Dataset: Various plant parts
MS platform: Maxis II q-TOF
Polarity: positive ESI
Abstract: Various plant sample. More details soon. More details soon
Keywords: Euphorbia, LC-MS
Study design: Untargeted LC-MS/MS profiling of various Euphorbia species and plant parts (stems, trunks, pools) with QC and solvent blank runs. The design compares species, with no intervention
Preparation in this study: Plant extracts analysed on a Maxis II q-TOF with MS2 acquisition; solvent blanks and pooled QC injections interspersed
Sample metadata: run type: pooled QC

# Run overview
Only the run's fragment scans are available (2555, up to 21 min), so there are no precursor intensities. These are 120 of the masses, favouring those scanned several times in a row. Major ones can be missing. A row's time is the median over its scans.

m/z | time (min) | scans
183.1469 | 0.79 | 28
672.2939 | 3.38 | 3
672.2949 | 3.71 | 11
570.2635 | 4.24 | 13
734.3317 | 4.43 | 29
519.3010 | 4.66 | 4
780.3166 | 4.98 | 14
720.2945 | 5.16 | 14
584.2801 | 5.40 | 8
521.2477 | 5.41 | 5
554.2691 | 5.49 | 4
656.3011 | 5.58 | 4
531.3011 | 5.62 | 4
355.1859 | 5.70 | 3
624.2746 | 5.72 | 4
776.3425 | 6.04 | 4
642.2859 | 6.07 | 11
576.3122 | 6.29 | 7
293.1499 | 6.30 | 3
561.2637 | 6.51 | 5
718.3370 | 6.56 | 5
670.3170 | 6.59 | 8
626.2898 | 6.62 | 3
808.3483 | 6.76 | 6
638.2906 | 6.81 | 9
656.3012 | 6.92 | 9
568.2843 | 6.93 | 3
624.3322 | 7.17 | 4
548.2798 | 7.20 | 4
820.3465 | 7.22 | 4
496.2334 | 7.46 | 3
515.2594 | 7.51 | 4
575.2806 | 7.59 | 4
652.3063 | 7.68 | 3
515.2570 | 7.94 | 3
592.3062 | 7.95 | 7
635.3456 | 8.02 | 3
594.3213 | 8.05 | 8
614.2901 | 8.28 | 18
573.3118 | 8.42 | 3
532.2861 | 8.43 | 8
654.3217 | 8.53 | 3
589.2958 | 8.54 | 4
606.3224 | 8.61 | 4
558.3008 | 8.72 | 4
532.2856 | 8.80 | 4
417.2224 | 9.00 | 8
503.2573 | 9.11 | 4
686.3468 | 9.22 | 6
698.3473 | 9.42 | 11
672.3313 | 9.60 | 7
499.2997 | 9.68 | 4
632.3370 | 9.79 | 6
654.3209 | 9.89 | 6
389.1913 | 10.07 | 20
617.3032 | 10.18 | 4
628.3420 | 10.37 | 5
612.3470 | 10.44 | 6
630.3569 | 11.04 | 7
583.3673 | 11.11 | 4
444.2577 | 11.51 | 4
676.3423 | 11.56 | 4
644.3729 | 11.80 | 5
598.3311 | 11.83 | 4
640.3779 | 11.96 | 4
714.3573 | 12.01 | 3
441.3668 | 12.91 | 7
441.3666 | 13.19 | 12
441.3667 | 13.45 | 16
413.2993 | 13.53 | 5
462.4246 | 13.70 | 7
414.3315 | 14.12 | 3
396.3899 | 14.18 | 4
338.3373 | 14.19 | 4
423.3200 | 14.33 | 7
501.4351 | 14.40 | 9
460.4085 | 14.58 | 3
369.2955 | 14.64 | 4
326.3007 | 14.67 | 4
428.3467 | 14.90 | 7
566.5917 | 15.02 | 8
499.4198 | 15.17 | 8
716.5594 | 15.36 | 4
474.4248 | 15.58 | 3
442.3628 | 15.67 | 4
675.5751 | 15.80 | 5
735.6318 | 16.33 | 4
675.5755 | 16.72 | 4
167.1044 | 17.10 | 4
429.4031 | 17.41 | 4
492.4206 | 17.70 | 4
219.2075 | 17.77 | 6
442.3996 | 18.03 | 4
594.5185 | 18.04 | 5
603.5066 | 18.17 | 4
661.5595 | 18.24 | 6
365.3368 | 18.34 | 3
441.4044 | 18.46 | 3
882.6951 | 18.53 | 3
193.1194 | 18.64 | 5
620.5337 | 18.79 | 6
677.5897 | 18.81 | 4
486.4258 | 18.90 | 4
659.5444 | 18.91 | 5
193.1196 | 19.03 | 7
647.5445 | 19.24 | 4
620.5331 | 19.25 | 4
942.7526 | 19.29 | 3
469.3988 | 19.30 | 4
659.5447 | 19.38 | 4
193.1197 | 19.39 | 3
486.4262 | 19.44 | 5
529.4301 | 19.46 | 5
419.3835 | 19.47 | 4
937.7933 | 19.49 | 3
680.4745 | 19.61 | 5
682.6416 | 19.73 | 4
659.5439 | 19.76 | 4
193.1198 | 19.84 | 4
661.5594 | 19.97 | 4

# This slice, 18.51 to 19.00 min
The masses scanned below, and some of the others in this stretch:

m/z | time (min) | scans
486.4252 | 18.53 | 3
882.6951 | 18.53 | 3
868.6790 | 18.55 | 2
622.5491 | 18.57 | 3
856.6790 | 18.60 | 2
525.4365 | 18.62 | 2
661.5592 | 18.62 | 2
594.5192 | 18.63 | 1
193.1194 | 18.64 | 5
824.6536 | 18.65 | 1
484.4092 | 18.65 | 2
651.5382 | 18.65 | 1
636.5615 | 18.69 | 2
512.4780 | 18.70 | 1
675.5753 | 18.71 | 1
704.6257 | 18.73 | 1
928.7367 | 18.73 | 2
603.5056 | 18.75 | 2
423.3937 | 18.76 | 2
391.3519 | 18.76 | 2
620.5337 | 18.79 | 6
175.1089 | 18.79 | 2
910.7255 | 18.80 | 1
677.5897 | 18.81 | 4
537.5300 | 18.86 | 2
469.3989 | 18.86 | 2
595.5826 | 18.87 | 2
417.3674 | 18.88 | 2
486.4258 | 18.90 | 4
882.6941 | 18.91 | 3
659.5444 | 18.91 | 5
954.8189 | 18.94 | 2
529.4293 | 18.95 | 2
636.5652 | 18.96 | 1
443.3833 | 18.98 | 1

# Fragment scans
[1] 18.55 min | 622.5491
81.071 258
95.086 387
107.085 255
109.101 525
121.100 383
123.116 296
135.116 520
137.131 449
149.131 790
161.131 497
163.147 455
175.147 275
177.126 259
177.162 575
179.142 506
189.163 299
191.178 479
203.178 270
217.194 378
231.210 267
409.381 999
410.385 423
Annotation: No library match. Ranked ion formulas (unconfirmed): C42H72NO2+, score 0.11. Fragments with one fitting formula: 95.086 C7H11+, 81.071 C6H9+.

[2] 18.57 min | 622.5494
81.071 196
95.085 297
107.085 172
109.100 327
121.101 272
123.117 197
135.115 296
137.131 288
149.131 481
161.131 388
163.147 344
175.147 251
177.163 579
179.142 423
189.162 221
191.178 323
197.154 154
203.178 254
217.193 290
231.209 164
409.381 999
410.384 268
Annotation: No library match. Ranked ion formulas (unconfirmed): C42H72NO2+, score 0.11. Fragments with one fitting formula: 81.071 C6H9+.

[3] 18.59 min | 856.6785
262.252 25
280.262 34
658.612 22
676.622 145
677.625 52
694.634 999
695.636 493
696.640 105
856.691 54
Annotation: Ion C49H94NO10+, likely [M+H]+ of C49H93NO10; structure open. Confidence 0.81.
Ranked candidates for C49H93NO10 [M+H]+: gracilarioside, CCCCCCCCCCCCCCCCCCCCCCCC(O)C(=O)NC(COC1OC(CO)C(O)C(O)C1O)C(O)C(O)CC=CCCCCC1CC1CCCC (0.06); other (0.94)
Peak formulas, by exact mass: 676.622 C43H82NO4+; 694.634 C43H84NO5+; 856.691 precursor

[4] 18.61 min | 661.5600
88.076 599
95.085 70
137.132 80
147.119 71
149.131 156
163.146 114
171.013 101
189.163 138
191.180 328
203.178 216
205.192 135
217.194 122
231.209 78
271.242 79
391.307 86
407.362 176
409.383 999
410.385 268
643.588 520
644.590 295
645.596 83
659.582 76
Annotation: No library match. No confident formula. Fragments with one fitting formula: 88.076 C4H10NO+.

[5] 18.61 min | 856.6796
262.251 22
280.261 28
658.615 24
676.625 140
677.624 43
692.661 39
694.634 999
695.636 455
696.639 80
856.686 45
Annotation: Ion C49H94NO10+, likely [M+H]+ of C49H93NO10; structure open. Confidence 0.81.
Ranked candidates for C49H93NO10 [M+H]+: gracilarioside, CCCCCCCCCCCCCCCCCCCCCCCC(O)C(=O)NC(COC1OC(CO)C(O)C(O)C1O)C(O)C(O)CC=CCCCCC1CC1CCCC (0.06); other (0.94)
Peak formulas, by exact mass: 676.625 C43H82NO4+; 677.624 C47H81O2+; 694.634 C43H84NO5+; 856.686 precursor

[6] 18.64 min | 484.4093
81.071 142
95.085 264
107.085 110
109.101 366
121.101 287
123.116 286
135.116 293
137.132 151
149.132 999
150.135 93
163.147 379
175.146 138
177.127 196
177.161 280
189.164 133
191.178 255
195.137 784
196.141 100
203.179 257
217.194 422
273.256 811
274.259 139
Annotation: Best ion formula, uncertain: C32H54NO2+. Confidence 0.74.
Peak formulas, by exact mass: 81.071 C6H9+; 95.085 C7H11+; 107.085 C8H11+; 109.101 C8H13+; 121.101 C9H13+; 123.116 C9H15+; 135.116 C10H15+; 137.132 C10H17+; 149.132 C11H17+; 163.147 C12H19+; 175.146 C13H19+; 177.127 C12H17O+; 177.161 C13H21+; 189.164 C14H21+; 191.178 C14H23+; 195.137 C12H19O2+; 203.179 C15H23+; 217.194 C16H25+; 273.256 C20H33+

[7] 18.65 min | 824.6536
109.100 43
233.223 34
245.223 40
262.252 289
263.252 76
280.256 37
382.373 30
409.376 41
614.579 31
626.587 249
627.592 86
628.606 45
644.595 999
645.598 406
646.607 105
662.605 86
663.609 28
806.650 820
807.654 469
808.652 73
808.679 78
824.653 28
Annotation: Best ion formula, uncertain: C48H90NO9+. This scan alone may not settle the call. Confidence 0.59.
Peak formulas, by exact mass: 109.100 C8H13+; 245.223 C18H29+; 262.252 C18H32N+; 626.587 C42H76NO2+; 628.606 C42H78NO2+; 644.595 C42H78NO3+; 646.607 C42H80NO3+; 662.605 C42H80NO4+; 806.650 C48H88NO8+ (H2O lost); 824.653 precursor

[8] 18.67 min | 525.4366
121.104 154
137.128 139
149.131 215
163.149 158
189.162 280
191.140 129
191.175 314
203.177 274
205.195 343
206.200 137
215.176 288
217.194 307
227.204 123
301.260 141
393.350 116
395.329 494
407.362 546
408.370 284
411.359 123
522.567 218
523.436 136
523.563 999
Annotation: Best ion formula, uncertain: C34H57N2O2+. Another ion of the same compound would help confirm this. Confidence 0.51.
Peak formulas, by exact mass: 149.131 C11H17+; 163.149 C12H19+; 189.162 C14H21+; 191.175 C9H23N2O2+; 203.177 C15H23+; 205.195 C15H25+; 215.176 C11H23N2O2+; 217.194 C16H25+; 301.260 C20H33N2+; 395.329 C28H43O+; 411.359 C29H47O+

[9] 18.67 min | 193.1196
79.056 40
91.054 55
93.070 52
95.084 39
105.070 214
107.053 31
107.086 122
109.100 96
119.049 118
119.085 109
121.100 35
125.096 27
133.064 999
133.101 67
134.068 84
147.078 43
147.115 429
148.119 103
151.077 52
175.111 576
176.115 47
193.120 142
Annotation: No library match. No confident formula. Mass differences fit CH2O2 to 147.115.

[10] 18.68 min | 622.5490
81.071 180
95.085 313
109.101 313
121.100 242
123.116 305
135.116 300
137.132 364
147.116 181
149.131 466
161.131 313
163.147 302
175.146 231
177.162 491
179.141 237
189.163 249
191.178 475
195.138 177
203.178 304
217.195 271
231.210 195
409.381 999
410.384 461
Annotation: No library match. Ranked ion formulas (unconfirmed): C42H72NO2+, score 0.13. Fragments with one fitting formula: 81.071 C6H9+.

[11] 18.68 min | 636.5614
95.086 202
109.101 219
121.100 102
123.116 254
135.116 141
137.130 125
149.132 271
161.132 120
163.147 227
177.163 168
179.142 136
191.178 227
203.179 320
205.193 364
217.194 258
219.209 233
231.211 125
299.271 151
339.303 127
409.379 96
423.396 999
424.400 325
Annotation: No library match. No confident formula. Fragments with one fitting formula: 95.086 C7H11+.

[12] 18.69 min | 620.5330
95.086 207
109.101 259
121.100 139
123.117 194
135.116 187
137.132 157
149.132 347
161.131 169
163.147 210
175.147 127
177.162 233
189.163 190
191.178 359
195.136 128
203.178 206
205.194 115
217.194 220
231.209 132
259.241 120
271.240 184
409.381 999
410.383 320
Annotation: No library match. Ranked ion formulas (unconfirmed): C42H70NO2+, score 0.11.

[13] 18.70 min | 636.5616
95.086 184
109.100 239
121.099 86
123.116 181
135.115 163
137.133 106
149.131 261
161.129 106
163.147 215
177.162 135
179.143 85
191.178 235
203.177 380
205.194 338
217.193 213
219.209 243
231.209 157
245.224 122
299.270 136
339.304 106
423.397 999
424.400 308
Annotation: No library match. No confident formula.

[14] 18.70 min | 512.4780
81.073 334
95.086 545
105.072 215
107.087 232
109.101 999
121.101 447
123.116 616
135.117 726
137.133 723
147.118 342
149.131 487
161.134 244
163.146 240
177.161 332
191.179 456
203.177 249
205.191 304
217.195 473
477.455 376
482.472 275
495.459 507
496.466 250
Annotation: Best ion formula, uncertain: C35H62NO+. This scan alone may not settle the call. Confidence 0.85.
Peak formulas, by exact mass: 95.086 C7H11+; 107.087 C8H11+; 109.101 C8H13+; 121.101 C9H13+; 123.116 C9H15+; 135.117 C10H15+; 137.133 C10H17+; 147.118 C11H15+; 149.131 C11H17+; 161.134 C12H17+; 163.146 C12H19+; 177.161 C13H21+; 191.179 C14H23+; 203.177 C15H23+; 217.195 C16H25+; 482.472 C34H60N+ (CH2O lost); 495.459 C35H59O+ (NH3 lost)

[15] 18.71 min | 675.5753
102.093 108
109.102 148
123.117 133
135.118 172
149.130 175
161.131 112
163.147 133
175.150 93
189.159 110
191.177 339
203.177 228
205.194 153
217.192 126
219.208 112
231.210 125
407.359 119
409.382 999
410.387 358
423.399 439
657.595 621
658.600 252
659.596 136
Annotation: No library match. No confident formula. Fragments with one fitting formula: 135.118 C10H15+, 123.117 C9H15+, 109.102 C8H13+.

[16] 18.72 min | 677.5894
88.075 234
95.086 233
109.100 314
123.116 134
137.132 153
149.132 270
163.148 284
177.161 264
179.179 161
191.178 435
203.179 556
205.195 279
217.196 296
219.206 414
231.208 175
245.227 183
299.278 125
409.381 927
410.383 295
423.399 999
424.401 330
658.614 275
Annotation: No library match. No confident formula. Fragments with one fitting formula: 95.086 C7H11+, 88.075 C4H10NO+.

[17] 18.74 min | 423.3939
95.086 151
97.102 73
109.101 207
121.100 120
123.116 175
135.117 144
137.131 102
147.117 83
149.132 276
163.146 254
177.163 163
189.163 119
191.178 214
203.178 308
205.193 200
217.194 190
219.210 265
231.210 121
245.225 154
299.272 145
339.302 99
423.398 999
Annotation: Best ion formula, uncertain: C31H51+. This scan alone may not settle the call. Confidence 0.80.
Peak formulas, by exact mass: 95.086 C7H11+; 97.102 C7H13+; 109.101 C8H13+; 121.100 C9H13+; 123.116 C9H15+; 135.117 C10H15+; 137.131 C10H17+; 147.117 C11H15+; 149.132 C11H17+; 163.146 C12H19+; 177.163 C13H21+; 189.163 C14H21+; 191.178 C14H23+; 203.178 C15H23+; 205.193 C15H25+; 217.194 C16H25+; 219.210 C16H27+; 231.210 C17H27+; 245.225 C18H29+; 299.272 C22H35+; 339.302 C25H39+ (C6H12 lost); 423.398 precursor

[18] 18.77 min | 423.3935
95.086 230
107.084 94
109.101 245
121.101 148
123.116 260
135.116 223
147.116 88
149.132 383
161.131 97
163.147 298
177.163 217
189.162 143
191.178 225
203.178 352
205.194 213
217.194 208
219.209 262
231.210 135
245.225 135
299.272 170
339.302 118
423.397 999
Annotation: Best ion formula, uncertain: C31H51+. Confidence 0.81.
Peak formulas, by exact mass: 95.086 C7H11+; 107.084 C8H11+; 109.101 C8H13+; 121.101 C9H13+; 123.116 C9H15+; 135.116 C10H15+; 147.116 C11H15+; 149.132 C11H17+; 161.131 C12H17+; 163.147 C12H19+; 177.163 C13H21+; 189.162 C14H21+; 191.178 C14H23+; 203.178 C15H23+; 205.194 C15H25+; 217.194 C16H25+; 219.209 C16H27+; 231.210 C17H27+; 245.225 C18H29+; 299.272 C22H35+; 339.302 C25H39+ (C6H12 lost); 423.397 precursor

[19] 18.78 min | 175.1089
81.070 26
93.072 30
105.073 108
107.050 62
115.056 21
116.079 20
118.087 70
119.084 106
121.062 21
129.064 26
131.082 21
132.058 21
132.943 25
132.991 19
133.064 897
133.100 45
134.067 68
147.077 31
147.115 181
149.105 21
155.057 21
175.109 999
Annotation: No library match. No confident formula. Mass differences fit CO to 147.115. Fragments with one fitting formula: 118.087 C5H12NO2+.

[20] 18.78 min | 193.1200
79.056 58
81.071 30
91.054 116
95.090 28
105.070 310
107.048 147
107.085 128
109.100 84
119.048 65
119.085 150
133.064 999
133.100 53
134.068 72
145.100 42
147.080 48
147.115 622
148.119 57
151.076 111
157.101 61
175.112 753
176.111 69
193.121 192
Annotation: Best ion formula, uncertain: C12H17O2+. This scan alone may not settle the call. Confidence 0.65.
Peak formulas, by exact mass: 79.056 C6H7+; 91.054 C7H7+; 105.070 C8H9+ (C4H8O2 lost); 107.048 C7H7O+ (C5H10O lost); 107.085 C8H11+ (C4H6O2 lost); 109.100 C8H13+ (C4H4O2 lost); 119.048 C8H7O+ (C4H10O lost); 119.085 C9H11+ (C3H6O2 lost); 133.064 C9H9O+ (C3H8O lost); 133.100 C10H13+ (C2H4O2 lost); 145.100 C11H13+ (CH4O2 lost); 147.080 C10H11O+ (C2H6O lost); 147.115 C11H15+ (CH2O2 lost); 151.076 C9H11O2+ (C3H6 lost); 157.101 C12H13+ (2 H2O lost); 175.112 C12H15O+ (H2O lost); 193.121 precursor

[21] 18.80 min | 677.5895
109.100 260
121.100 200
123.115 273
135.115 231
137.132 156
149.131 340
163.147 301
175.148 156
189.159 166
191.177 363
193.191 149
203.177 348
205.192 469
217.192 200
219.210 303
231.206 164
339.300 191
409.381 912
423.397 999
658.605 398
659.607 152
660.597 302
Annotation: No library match. No confident formula.

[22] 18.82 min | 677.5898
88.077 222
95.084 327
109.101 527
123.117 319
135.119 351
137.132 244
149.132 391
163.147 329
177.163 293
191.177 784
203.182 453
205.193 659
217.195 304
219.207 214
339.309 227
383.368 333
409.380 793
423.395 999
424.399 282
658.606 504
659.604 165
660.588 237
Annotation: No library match. No confident formula. Fragments with one fitting formula: 123.117 C9H15+.

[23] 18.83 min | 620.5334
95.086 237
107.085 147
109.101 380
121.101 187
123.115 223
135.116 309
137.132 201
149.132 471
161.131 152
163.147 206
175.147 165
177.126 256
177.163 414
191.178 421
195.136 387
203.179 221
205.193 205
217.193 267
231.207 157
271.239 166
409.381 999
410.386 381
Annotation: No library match. Ranked ion formulas (unconfirmed): C42H70NO2+, score 0.09. Fragments with one fitting formula: 95.086 C7H11+.

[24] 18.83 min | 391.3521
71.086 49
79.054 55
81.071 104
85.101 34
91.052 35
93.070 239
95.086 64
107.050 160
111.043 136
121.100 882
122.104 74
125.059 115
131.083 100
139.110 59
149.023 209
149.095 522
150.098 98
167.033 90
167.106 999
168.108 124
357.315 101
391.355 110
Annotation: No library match. No confident formula. Fragments with one fitting formula: 95.086 C7H11+, 93.070 C7H9+, 81.071 C6H9+.

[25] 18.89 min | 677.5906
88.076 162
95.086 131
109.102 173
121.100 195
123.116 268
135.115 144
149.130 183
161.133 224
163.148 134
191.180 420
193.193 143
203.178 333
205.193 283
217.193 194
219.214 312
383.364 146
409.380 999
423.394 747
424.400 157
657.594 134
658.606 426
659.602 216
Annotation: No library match. No confident formula. Fragments with one fitting formula: 109.102 C8H13+, 95.086 C7H11+, 88.076 C4H10NO+.

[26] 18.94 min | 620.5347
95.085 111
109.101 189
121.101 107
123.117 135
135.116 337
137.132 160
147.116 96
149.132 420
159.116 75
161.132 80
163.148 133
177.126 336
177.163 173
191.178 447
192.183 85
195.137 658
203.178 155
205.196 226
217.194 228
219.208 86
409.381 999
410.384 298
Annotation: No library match. Ranked ion formulas (unconfirmed): C42H70NO2+, score 0.13.

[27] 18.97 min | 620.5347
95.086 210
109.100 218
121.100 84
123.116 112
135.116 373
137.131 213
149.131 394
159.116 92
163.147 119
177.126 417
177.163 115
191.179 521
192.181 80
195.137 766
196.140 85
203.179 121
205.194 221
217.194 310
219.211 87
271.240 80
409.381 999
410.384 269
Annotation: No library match. Ranked ion formulas (unconfirmed): C42H70NO2+, score 0.11.

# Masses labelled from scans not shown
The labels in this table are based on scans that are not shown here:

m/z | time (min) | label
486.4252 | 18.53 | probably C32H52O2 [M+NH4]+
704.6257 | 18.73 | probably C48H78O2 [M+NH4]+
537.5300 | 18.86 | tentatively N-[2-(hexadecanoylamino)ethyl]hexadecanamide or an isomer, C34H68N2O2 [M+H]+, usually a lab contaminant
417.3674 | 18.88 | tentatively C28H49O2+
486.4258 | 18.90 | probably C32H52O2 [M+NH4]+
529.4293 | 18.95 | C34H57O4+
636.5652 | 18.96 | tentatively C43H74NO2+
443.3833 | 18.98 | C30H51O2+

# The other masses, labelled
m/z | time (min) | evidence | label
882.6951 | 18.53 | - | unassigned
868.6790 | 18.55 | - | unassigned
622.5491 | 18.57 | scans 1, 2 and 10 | unassigned
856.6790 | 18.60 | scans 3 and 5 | probably C49H93NO10 [M+H]+
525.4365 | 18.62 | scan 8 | tentatively C34H57N2O2+
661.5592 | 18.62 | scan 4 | unassigned
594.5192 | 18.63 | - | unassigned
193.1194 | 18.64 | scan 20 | tentatively C12H17O2+
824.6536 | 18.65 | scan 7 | tentatively C48H90NO9+
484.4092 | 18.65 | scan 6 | tentatively C32H54NO2+
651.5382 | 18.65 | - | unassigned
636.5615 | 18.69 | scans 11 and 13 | unassigned
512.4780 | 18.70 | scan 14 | tentatively C35H62NO+
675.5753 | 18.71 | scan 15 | unassigned
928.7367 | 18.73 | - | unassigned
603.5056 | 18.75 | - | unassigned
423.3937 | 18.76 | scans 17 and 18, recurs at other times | tentatively C31H51+ (perhaps background, or a peak's tail)
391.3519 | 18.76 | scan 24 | unassigned
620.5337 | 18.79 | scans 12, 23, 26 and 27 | unassigned
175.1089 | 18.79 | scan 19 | unassigned
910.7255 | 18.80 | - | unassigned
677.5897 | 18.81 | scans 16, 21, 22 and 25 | unassigned
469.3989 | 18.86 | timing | probably [M+H]+ of the molecule that gives 486.4258 (C32H52O2)
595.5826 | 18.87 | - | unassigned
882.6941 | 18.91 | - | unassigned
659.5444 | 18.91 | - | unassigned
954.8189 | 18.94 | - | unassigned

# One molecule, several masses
- At 18.90 min, 2 masses probably come from one molecule, C32H52O2: 486.4258 [M+NH4]+ and 469.3989 [M+H]+.